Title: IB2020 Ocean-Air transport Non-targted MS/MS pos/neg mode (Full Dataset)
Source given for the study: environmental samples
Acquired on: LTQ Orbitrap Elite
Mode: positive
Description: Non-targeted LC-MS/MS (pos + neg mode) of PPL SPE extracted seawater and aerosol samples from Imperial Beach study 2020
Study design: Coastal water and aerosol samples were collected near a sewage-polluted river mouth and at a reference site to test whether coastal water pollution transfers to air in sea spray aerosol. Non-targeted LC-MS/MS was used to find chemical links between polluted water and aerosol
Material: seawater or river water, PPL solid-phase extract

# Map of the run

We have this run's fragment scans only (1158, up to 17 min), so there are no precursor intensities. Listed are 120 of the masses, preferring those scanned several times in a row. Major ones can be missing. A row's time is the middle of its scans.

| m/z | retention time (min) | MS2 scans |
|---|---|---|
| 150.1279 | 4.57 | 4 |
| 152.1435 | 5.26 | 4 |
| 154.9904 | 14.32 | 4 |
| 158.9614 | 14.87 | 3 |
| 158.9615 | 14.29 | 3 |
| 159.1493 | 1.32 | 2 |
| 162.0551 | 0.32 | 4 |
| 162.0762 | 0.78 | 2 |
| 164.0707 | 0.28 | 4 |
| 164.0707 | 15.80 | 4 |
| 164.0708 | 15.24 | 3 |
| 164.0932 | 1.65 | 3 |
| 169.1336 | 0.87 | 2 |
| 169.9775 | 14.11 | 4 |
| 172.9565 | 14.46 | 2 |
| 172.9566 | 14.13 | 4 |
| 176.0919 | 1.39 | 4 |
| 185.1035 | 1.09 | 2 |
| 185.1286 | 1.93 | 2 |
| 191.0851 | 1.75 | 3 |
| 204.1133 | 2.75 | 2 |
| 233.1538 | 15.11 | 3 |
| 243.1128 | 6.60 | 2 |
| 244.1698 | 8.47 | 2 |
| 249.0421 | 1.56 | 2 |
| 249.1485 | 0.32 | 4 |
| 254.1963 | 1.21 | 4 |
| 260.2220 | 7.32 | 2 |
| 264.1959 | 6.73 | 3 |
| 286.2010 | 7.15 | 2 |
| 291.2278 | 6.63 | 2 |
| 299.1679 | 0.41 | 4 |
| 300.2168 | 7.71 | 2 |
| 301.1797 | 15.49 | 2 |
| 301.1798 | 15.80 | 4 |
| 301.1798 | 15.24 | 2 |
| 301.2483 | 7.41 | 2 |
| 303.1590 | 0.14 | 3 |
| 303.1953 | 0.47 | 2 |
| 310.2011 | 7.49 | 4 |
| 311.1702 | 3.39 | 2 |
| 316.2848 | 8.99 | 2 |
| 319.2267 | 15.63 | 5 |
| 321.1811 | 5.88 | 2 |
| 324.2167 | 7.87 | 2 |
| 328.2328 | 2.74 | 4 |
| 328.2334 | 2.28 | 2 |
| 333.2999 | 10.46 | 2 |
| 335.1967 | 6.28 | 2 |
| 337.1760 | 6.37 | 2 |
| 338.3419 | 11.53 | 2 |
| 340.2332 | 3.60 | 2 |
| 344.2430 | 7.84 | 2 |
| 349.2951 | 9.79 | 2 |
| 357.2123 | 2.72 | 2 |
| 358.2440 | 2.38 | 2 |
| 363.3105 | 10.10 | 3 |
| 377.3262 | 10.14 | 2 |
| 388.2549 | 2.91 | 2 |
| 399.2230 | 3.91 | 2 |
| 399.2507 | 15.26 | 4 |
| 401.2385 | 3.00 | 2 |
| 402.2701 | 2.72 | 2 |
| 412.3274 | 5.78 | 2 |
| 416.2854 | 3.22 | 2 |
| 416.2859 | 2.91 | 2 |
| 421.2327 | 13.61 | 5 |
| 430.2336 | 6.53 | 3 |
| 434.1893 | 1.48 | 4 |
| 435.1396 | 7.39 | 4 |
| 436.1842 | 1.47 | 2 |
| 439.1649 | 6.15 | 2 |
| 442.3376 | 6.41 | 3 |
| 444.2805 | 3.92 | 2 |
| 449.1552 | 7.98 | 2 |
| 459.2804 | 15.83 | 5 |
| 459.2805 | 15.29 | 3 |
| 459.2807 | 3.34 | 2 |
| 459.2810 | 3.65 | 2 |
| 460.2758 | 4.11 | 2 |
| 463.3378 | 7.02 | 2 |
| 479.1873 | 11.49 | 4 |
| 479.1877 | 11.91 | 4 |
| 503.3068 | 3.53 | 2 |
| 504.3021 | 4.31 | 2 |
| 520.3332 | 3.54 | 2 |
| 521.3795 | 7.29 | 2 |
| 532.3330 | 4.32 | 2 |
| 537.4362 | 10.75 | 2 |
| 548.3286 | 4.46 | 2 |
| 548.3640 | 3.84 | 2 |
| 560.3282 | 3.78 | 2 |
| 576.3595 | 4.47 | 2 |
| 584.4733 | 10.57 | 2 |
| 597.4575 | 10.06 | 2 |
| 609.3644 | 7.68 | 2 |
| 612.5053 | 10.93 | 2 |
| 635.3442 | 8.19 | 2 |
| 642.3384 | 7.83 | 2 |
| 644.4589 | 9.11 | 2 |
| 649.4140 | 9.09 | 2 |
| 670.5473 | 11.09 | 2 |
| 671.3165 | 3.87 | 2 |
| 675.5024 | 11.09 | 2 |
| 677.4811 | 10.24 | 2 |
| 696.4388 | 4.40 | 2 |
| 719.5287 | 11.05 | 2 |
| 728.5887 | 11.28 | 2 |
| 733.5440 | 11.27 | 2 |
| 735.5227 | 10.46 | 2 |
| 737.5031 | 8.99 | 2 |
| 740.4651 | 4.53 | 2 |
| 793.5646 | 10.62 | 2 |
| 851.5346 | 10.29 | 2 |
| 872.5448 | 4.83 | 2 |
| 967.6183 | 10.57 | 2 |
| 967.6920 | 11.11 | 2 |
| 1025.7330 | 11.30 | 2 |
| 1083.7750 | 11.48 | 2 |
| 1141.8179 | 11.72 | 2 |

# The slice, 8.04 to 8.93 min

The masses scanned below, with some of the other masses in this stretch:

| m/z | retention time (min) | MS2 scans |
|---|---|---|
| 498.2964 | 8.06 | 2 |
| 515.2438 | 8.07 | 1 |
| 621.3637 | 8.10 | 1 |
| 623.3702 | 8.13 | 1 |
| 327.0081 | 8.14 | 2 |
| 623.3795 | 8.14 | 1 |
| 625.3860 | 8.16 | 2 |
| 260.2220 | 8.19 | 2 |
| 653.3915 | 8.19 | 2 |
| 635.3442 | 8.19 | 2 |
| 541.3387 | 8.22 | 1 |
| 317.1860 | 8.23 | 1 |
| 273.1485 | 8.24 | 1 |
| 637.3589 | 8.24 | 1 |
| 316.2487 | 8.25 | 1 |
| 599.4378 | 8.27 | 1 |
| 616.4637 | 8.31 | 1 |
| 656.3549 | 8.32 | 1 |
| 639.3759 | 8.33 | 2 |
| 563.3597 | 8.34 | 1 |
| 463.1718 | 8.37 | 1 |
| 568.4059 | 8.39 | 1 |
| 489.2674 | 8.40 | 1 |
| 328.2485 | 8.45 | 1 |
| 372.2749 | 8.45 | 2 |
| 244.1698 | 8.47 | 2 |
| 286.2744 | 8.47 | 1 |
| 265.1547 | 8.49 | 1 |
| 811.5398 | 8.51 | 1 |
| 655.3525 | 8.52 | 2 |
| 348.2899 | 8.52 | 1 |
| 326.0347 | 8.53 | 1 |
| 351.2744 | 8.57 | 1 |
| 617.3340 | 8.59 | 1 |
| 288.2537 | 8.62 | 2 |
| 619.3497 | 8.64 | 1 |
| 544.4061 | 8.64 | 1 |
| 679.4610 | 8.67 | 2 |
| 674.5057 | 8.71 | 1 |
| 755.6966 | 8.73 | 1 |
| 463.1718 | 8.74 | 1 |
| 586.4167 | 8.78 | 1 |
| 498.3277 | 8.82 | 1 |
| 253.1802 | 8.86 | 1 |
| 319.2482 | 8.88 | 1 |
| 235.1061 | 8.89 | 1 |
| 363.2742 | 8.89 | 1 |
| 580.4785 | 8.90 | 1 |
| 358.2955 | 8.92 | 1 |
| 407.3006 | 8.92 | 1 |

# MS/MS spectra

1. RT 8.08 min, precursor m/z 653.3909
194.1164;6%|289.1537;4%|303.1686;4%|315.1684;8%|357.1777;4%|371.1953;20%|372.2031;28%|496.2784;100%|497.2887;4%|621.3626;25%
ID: Likely formula C36H52N4O7 ([M+H]+, ion C36H53N4O7+).
Fragment ions:
194.1164 C11H16NO2+
289.1537 C16H21N2O3+
315.1684 C18H23N2O3+
371.1953 C21H27N2O4+
372.2031 C21H28N2O4+•
496.2784 C28H38N3O5+
497.2887 C30H41O6+
621.3626 C35H49N4O6+

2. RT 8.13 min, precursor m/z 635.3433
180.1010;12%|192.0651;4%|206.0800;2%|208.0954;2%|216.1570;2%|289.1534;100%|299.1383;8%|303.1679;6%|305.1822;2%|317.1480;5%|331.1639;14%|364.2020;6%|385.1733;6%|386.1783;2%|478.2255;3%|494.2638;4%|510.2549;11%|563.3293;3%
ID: Likely formula C35H46N4O7 ([M+H]+, ion C35H47N4O7+). Class: Tetrapyrroles and derivatives.
Fragment ions:
180.1010 C10H14NO2+
192.0651 C10H10NO3+
289.1534 C16H21N2O3+
299.1383 C17H19N2O3+
303.1679 C17H23N2O3+
317.1480 C17H21N2O4+
331.1639 C18H23N2O4+
385.1733 C21H25N2O5+

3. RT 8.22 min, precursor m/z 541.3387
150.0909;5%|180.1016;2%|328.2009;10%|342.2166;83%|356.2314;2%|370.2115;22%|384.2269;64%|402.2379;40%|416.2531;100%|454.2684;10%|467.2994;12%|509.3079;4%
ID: Likely formula C30H44N4O5 ([M+H]+, ion C30H45N4O5+).
Fragment ions:
150.0909 C9H12NO+
328.2009 C19H26N3O2+
342.2166 C20H28N3O2+
370.2115 C21H28N3O3+
384.2269 C22H30N3O3+
402.2379 C22H32N3O4+
416.2531 C23H34N3O4+
454.2684 C26H36N3O4+
467.2994 C27H39N4O3+
509.3079 C29H41N4O4+

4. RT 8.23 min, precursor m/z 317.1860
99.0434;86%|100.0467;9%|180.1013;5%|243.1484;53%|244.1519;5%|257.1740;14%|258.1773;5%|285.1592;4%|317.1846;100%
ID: Tentatively CCC1=C(C)C(=O)NC1=Cc1[nH]c(C)c(CCC(=O)OC)c1C or a related isomer (C18H24N2O3, [M+H]+).
Fragment ions:
99.0434 C5H7O2+
180.1013 C10H14NO2+
243.1484 C15H19N2O+
285.1592 C17H21N2O2+
317.1846 precursor
Possible structures for C18H24N2O3 [M+H]+ (probability):
CCC1=C(C)C(=O)NC1=Cc1[nH]c(C)c(CCC(=O)OC)c1C 0.10
none of these 0.90

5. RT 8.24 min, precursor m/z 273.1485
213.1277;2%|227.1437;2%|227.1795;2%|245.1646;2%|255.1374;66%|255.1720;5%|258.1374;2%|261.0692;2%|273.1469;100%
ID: Likely formula C17H20O3 ([M+H]+, ion C17H21O3+). A better scan would help confirm this.
Fragment ions:
255.1374 C17H19O2+
273.1469 precursor

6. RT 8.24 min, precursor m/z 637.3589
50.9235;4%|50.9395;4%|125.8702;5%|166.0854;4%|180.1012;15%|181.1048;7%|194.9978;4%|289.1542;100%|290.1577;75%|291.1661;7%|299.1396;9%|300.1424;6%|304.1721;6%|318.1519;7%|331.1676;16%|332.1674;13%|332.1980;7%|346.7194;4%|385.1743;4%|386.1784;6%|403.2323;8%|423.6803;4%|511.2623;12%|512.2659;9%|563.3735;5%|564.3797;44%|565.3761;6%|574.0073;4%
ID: Tentative composition C35H49N4O7+.
Fragment ions:
180.1012 C10H14NO2+
289.1542 C16H21N2O3+
290.1577 C13H24NO6+
300.1424 C14H22NO6+
331.1676 C23H23O2+
332.1674 C13H24N4O6+•
385.1743 C21H25N2O5+
403.2323 C21H31N4O4+

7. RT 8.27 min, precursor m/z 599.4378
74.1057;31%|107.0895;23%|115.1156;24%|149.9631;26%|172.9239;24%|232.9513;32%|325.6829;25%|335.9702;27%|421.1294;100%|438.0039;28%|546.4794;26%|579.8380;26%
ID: The ion is C30H63O11+. A better scan would help confirm this.

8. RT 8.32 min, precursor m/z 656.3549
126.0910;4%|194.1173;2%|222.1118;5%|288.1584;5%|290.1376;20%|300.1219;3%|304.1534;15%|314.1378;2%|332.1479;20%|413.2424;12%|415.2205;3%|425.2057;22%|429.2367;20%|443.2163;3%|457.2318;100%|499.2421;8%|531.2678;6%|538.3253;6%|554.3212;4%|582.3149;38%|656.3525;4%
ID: Formula candidates: C35H50N3O9+, score 0.19; C33H55NO10P+, score 0.14.

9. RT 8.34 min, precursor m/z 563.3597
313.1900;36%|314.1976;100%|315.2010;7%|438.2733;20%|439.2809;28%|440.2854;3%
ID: Formula candidates: C33H47N4O4+, score 0.13.

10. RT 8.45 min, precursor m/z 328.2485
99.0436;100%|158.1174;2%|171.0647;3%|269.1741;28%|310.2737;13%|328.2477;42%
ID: The ion is C18H34NO4+.
Fragment ions:
99.0436 C5H7O2+
269.1741 C15H25O4+
328.2477 precursor

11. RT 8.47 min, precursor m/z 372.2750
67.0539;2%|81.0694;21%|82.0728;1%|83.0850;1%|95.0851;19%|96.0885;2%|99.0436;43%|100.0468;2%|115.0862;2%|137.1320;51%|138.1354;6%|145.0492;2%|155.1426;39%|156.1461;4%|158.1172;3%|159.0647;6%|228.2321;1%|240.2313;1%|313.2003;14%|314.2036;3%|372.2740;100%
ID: The ion is C20H38NO5+.
Fragment ions:
81.0694 C6H9+
95.0851 C7H11+
99.0436 C5H7O2+
137.1320 C10H17+
155.1426 C10H19O+
158.1172 C8H16NO2+
159.0647 C7H11O4+
313.2003 C17H29O5+
372.2740 precursor

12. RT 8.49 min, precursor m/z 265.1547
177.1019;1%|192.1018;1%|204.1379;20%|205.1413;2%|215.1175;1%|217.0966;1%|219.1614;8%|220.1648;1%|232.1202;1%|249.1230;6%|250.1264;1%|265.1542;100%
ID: The ion is C14H21N2O3+.
Fragment ions:
204.1379 C13H18NO+
215.1175 C13H15N2O+
249.1230 C13H17N2O3+
265.1542 precursor

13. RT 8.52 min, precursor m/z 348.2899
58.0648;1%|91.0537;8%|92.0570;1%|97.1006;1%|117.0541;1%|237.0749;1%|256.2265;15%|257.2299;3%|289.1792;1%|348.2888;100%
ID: Likely formula C22H38NO2 ([M]+, ion C22H38NO2+).
Fragment ions:
58.0648 C3H8N+
91.0537 C7H7+
256.2265 C15H30NO2+
348.2888 precursor
Possible structures for C22H38NO2 [M]+ (probability):
C[N+](C)(CCCCCCCCCCCCC(=O)O)Cc1ccccc1 (in silico) 0.16
Benzyl-(1-methoxycarbonyl-undecyl)-dimethyl-ammonium, CCCCCCCCCCC(C(=O)OC)[N+](C)(C)Cc1ccccc1 0.07
none of these 0.77

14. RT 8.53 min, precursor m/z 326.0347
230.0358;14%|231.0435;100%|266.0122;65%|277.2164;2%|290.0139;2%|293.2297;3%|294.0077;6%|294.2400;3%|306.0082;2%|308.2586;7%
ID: Likely formula C15H13Cl2NO3 ([M+H]+, ion C15H14Cl2NO3+).
Fragment ions:
230.0358 C13H9ClNO+
231.0435 C13H10ClNO+•
266.0122 C13H10Cl2NO+
294.0077 C14H10Cl2NO2+
Possible structures for C15H13Cl2NO3 [M+H]+ (probability):
COC(=O)Cc1ccccc1Nc1c(Cl)cc(O)cc1Cl (in silico) 0.08
methyl 2-[2-(2,6-dichloroanilino)-5-hydroxyphenyl]acetate, COC(=O)Cc1cc(O)ccc1Nc1c(Cl)cccc1Cl (in silico) 0.04
COC(=O)Cc1ccccc1Nc1c(Cl)ccc(O)c1Cl (in silico) 0.04
none of these 0.84

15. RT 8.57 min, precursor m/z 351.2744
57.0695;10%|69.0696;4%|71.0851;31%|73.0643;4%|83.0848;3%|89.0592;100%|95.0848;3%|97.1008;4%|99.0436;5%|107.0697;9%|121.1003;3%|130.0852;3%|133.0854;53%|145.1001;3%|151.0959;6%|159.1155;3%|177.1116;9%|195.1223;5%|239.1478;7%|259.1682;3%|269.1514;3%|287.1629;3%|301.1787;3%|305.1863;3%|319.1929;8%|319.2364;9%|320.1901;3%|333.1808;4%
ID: Likely formula C18H38O6 ([M+H]+, ion C18H39O6+).
Fragment ions:
57.0695 C4H9+
71.0851 C5H11+
73.0643 C4H9O+
89.0592 C4H9O2+
97.1008 C7H13+
99.0436 C5H7O2+
107.0697 C4H11O3+
133.0854 C6H13O3+
151.0959 C6H15O4+
177.1116 C8H17O4+
195.1223 C8H19O5+
239.1478 C10H23O6+
Possible structures for C18H38O6 [M+H]+ (probability):
3,6,9,12,15-Pentaoxatricosan-1-ol, CCCCCCCCOCCOCCOCCOCCOCCO 0.50
CCCCCC(CC)OCCOCCOCCOCCOCCO 0.04
none of these 0.46

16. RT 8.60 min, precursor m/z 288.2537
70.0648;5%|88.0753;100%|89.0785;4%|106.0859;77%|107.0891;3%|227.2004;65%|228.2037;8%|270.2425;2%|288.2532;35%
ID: C16H33NO3, seen as [M+H]+. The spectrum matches Lauryl diethanolamide, CCCCCCCCCCCC(=O)N(CCO)CCO (MSI level 2). Chain isomers are possible.
Fragment ions:
70.0648 C4H8N+
88.0753 C4H10NO+
106.0859 C4H12NO2+
227.2004 C14H27O2+
270.2425 C16H32NO2+
288.2532 precursor

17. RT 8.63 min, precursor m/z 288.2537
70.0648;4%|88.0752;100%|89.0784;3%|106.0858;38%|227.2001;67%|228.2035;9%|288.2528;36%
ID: Putatively Lauryl diethanolamide (C16H33NO3, [M+H]+): CCCCCCCCCCCC(=O)N(CCO)CCO Chain isomers are possible.
Fragment ions:
70.0648 C4H8N+
88.0752 C4H10NO+
106.0858 C4H12NO2+
227.2001 C14H27O2+
288.2528 precursor

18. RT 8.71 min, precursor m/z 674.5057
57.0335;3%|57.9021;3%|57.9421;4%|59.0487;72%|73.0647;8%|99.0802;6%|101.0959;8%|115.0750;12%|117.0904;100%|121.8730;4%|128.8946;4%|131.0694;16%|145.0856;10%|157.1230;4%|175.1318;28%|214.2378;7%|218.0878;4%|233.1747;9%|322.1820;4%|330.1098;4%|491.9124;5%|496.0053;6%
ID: [M+NH4]+ of C33H68O12: PPG (11), CC(O)COC(C)COC(C)COC(C)COC(C)COC(C)COC(C)COC(C)COC(C)COC(C)COC(C)CO.
Fragment ions:
59.0487 C3H7O+
73.0647 C4H9O+
99.0802 C6H11O+
101.0959 C6H13O+
115.0750 C6H11O2+
117.0904 C6H13O2+
131.0694 C6H11O3+
145.0856 C7H13O3+
175.1318 C9H19O3+
233.1747 C12H25O4+
Possible structures for C33H68O12 [M+NH4]+ (probability):
PPG (11), CC(O)COC(C)COC(C)COC(C)COC(C)COC(C)COC(C)COC(C)COC(C)COC(C)COC(C)CO 0.90
none of these 0.10

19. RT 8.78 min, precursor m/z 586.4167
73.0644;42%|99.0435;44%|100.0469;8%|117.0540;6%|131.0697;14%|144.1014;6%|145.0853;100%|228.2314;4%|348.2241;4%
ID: The ion is C28H60NO11+.
Fragment ions:
73.0644 C4H9O+
99.0435 C5H7O2+
117.0540 C5H9O3+
131.0697 C6H11O3+
145.0853 C7H13O3+
228.2314 C14H30NO+

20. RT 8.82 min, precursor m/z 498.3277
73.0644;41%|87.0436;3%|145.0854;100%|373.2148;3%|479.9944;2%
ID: Likely formula C23H44O10 ([M+NH4]+, ion C23H48NO10+). Class: Carboxylic acids and derivatives.
Fragment ions:
73.0644 C4H9O+
145.0854 C7H13O3+

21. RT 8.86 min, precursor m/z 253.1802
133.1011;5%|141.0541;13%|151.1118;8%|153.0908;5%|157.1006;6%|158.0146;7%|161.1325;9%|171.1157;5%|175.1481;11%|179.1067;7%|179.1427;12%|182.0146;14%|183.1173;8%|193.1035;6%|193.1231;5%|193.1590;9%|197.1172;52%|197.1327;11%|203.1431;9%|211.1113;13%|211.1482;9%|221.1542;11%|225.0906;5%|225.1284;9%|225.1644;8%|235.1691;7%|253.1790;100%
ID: The ion is C15H25O3+.
Fragment ions:
133.1011 C10H13+
141.0541 C7H9O3+
151.1118 C10H15O+
153.0908 C9H13O2+
157.1006 C12H13+
161.1325 C12H17+
171.1157 C13H15+
175.1481 C13H19+
179.1067 C11H15O2+
179.1427 C12H19O+
197.1172 C11H17O3+
203.1431 C14H19O+
235.1691 C15H23O2+
253.1790 precursor

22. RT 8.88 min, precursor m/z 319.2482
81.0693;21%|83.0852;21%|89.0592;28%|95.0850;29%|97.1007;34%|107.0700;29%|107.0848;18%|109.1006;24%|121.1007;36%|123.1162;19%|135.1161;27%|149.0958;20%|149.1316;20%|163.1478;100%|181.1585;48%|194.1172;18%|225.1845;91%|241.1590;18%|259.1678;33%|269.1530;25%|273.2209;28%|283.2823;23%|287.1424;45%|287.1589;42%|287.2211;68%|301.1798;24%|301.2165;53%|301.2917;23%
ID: Likely formula C17H34O5 ([M+H]+, ion C17H35O5+).
Fragment ions:
81.0693 C6H9+
83.0852 C6H11+
95.0850 C7H11+
97.1007 C7H13+
107.0700 C4H11O3+
107.0848 C8H11+
109.1006 C8H13+
121.1007 C9H13+
123.1162 C9H15+
135.1161 C10H15+
149.0958 C10H13O+
149.1316 C11H17+
163.1478 C12H19+
225.1845 C14H25O2+
287.2211 C16H31O4+

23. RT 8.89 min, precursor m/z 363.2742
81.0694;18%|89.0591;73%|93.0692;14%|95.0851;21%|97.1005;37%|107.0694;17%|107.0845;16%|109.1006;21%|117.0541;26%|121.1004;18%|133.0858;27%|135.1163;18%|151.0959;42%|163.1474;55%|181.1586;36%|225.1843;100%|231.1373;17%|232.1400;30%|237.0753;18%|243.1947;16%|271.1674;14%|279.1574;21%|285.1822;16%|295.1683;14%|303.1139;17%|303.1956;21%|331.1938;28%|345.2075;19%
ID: By mass alone: 163.1474 C12H19+, 151.0959 C6H15O4+, 135.1163 C10H15+, 133.0858 C6H13O3+, 121.1004 C9H13+, 117.0541 C5H9O3+, 109.1006 C8H13+, 107.0845 C8H11+, 107.0694 C4H11O3+, 97.1005 C7H13+, 95.0851 C7H11+, 93.0692 C7H9+, 89.0591 C4H9O2+, 81.0694 C6H9+. Possible markers: 133.0858 (polyethylene glycol unit), 89.0591 (polyethylene glycol unit). Formula candidates: C19H39O6+, score 0.22.

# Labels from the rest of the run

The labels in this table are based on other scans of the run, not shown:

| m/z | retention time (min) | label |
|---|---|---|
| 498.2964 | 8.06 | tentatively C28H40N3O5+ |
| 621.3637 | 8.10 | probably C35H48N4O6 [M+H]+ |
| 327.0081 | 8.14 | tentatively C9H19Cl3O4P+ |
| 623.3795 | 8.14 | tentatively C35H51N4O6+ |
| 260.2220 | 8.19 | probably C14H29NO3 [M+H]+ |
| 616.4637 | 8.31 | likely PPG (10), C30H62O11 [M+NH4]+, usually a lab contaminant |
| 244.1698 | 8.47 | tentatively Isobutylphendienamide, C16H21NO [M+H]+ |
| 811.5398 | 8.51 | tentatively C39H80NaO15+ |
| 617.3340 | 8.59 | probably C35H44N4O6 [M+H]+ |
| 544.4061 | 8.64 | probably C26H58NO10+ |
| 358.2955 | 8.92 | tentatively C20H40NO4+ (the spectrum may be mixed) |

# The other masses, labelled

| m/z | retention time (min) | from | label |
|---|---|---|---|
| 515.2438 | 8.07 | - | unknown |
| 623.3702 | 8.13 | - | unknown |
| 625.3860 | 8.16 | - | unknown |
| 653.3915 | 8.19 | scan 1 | probably C36H52N4O7 [M+H]+ |
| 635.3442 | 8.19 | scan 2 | probably C35H46N4O7 [M+H]+ |
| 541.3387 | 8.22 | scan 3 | probably C30H44N4O5 [M+H]+ |
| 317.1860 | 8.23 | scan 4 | tentatively CCC1=C(C)C(=O)NC1=Cc1[nH]c(C)c(CCC(=O)OC)c1C or an isomer, C18H24N2O3 [M+H]+ |
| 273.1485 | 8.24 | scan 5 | probably C17H20O3 [M+H]+ |
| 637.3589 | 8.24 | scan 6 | tentatively C35H49N4O7+ |
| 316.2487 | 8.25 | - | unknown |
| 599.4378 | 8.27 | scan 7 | probably C30H63O11+ |
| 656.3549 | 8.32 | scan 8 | unknown |
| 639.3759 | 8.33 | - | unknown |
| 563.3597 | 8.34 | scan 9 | unknown |
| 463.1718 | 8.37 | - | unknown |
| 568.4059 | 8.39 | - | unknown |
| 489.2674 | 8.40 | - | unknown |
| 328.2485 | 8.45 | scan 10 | C18H34NO4+ |
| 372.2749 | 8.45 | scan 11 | C20H38NO5+ |
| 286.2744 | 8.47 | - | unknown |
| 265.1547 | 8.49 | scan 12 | C14H21N2O3+ |
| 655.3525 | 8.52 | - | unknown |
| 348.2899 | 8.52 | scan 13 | probably C22H38NO2 [M]+ |
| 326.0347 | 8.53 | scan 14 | probably C15H13Cl2NO3 [M+H]+ |
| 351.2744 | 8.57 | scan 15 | probably C18H38O6 [M+H]+ |
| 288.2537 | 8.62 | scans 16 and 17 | putatively Lauryl diethanolamide or an isomer, C16H33NO3 [M+H]+, usually a lab contaminant |
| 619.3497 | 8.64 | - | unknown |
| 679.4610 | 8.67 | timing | probably [M+Na]+ of the molecule that gives 674.5057 (PPG (11)), usually a lab contaminant |
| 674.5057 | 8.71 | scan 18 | PPG (11), C33H68O12 [M+NH4]+, usually a lab contaminant |
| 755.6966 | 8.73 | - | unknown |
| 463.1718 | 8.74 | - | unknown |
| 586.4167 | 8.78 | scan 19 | C28H60NO11+ |
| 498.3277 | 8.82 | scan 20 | probably C23H44O10 [M+NH4]+ |
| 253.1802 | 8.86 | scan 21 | C15H25O3+ |
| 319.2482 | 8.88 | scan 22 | probably C17H34O5 [M+H]+ |
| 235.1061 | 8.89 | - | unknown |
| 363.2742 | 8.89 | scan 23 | unknown |
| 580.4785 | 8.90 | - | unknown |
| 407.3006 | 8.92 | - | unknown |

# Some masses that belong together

- At 8.71 min, 2 masses probably come from one molecule, PPG (11) (C33H68O12), usually a lab contaminant: 674.5057 [M+NH4]+ and 679.4610 [M+Na]+.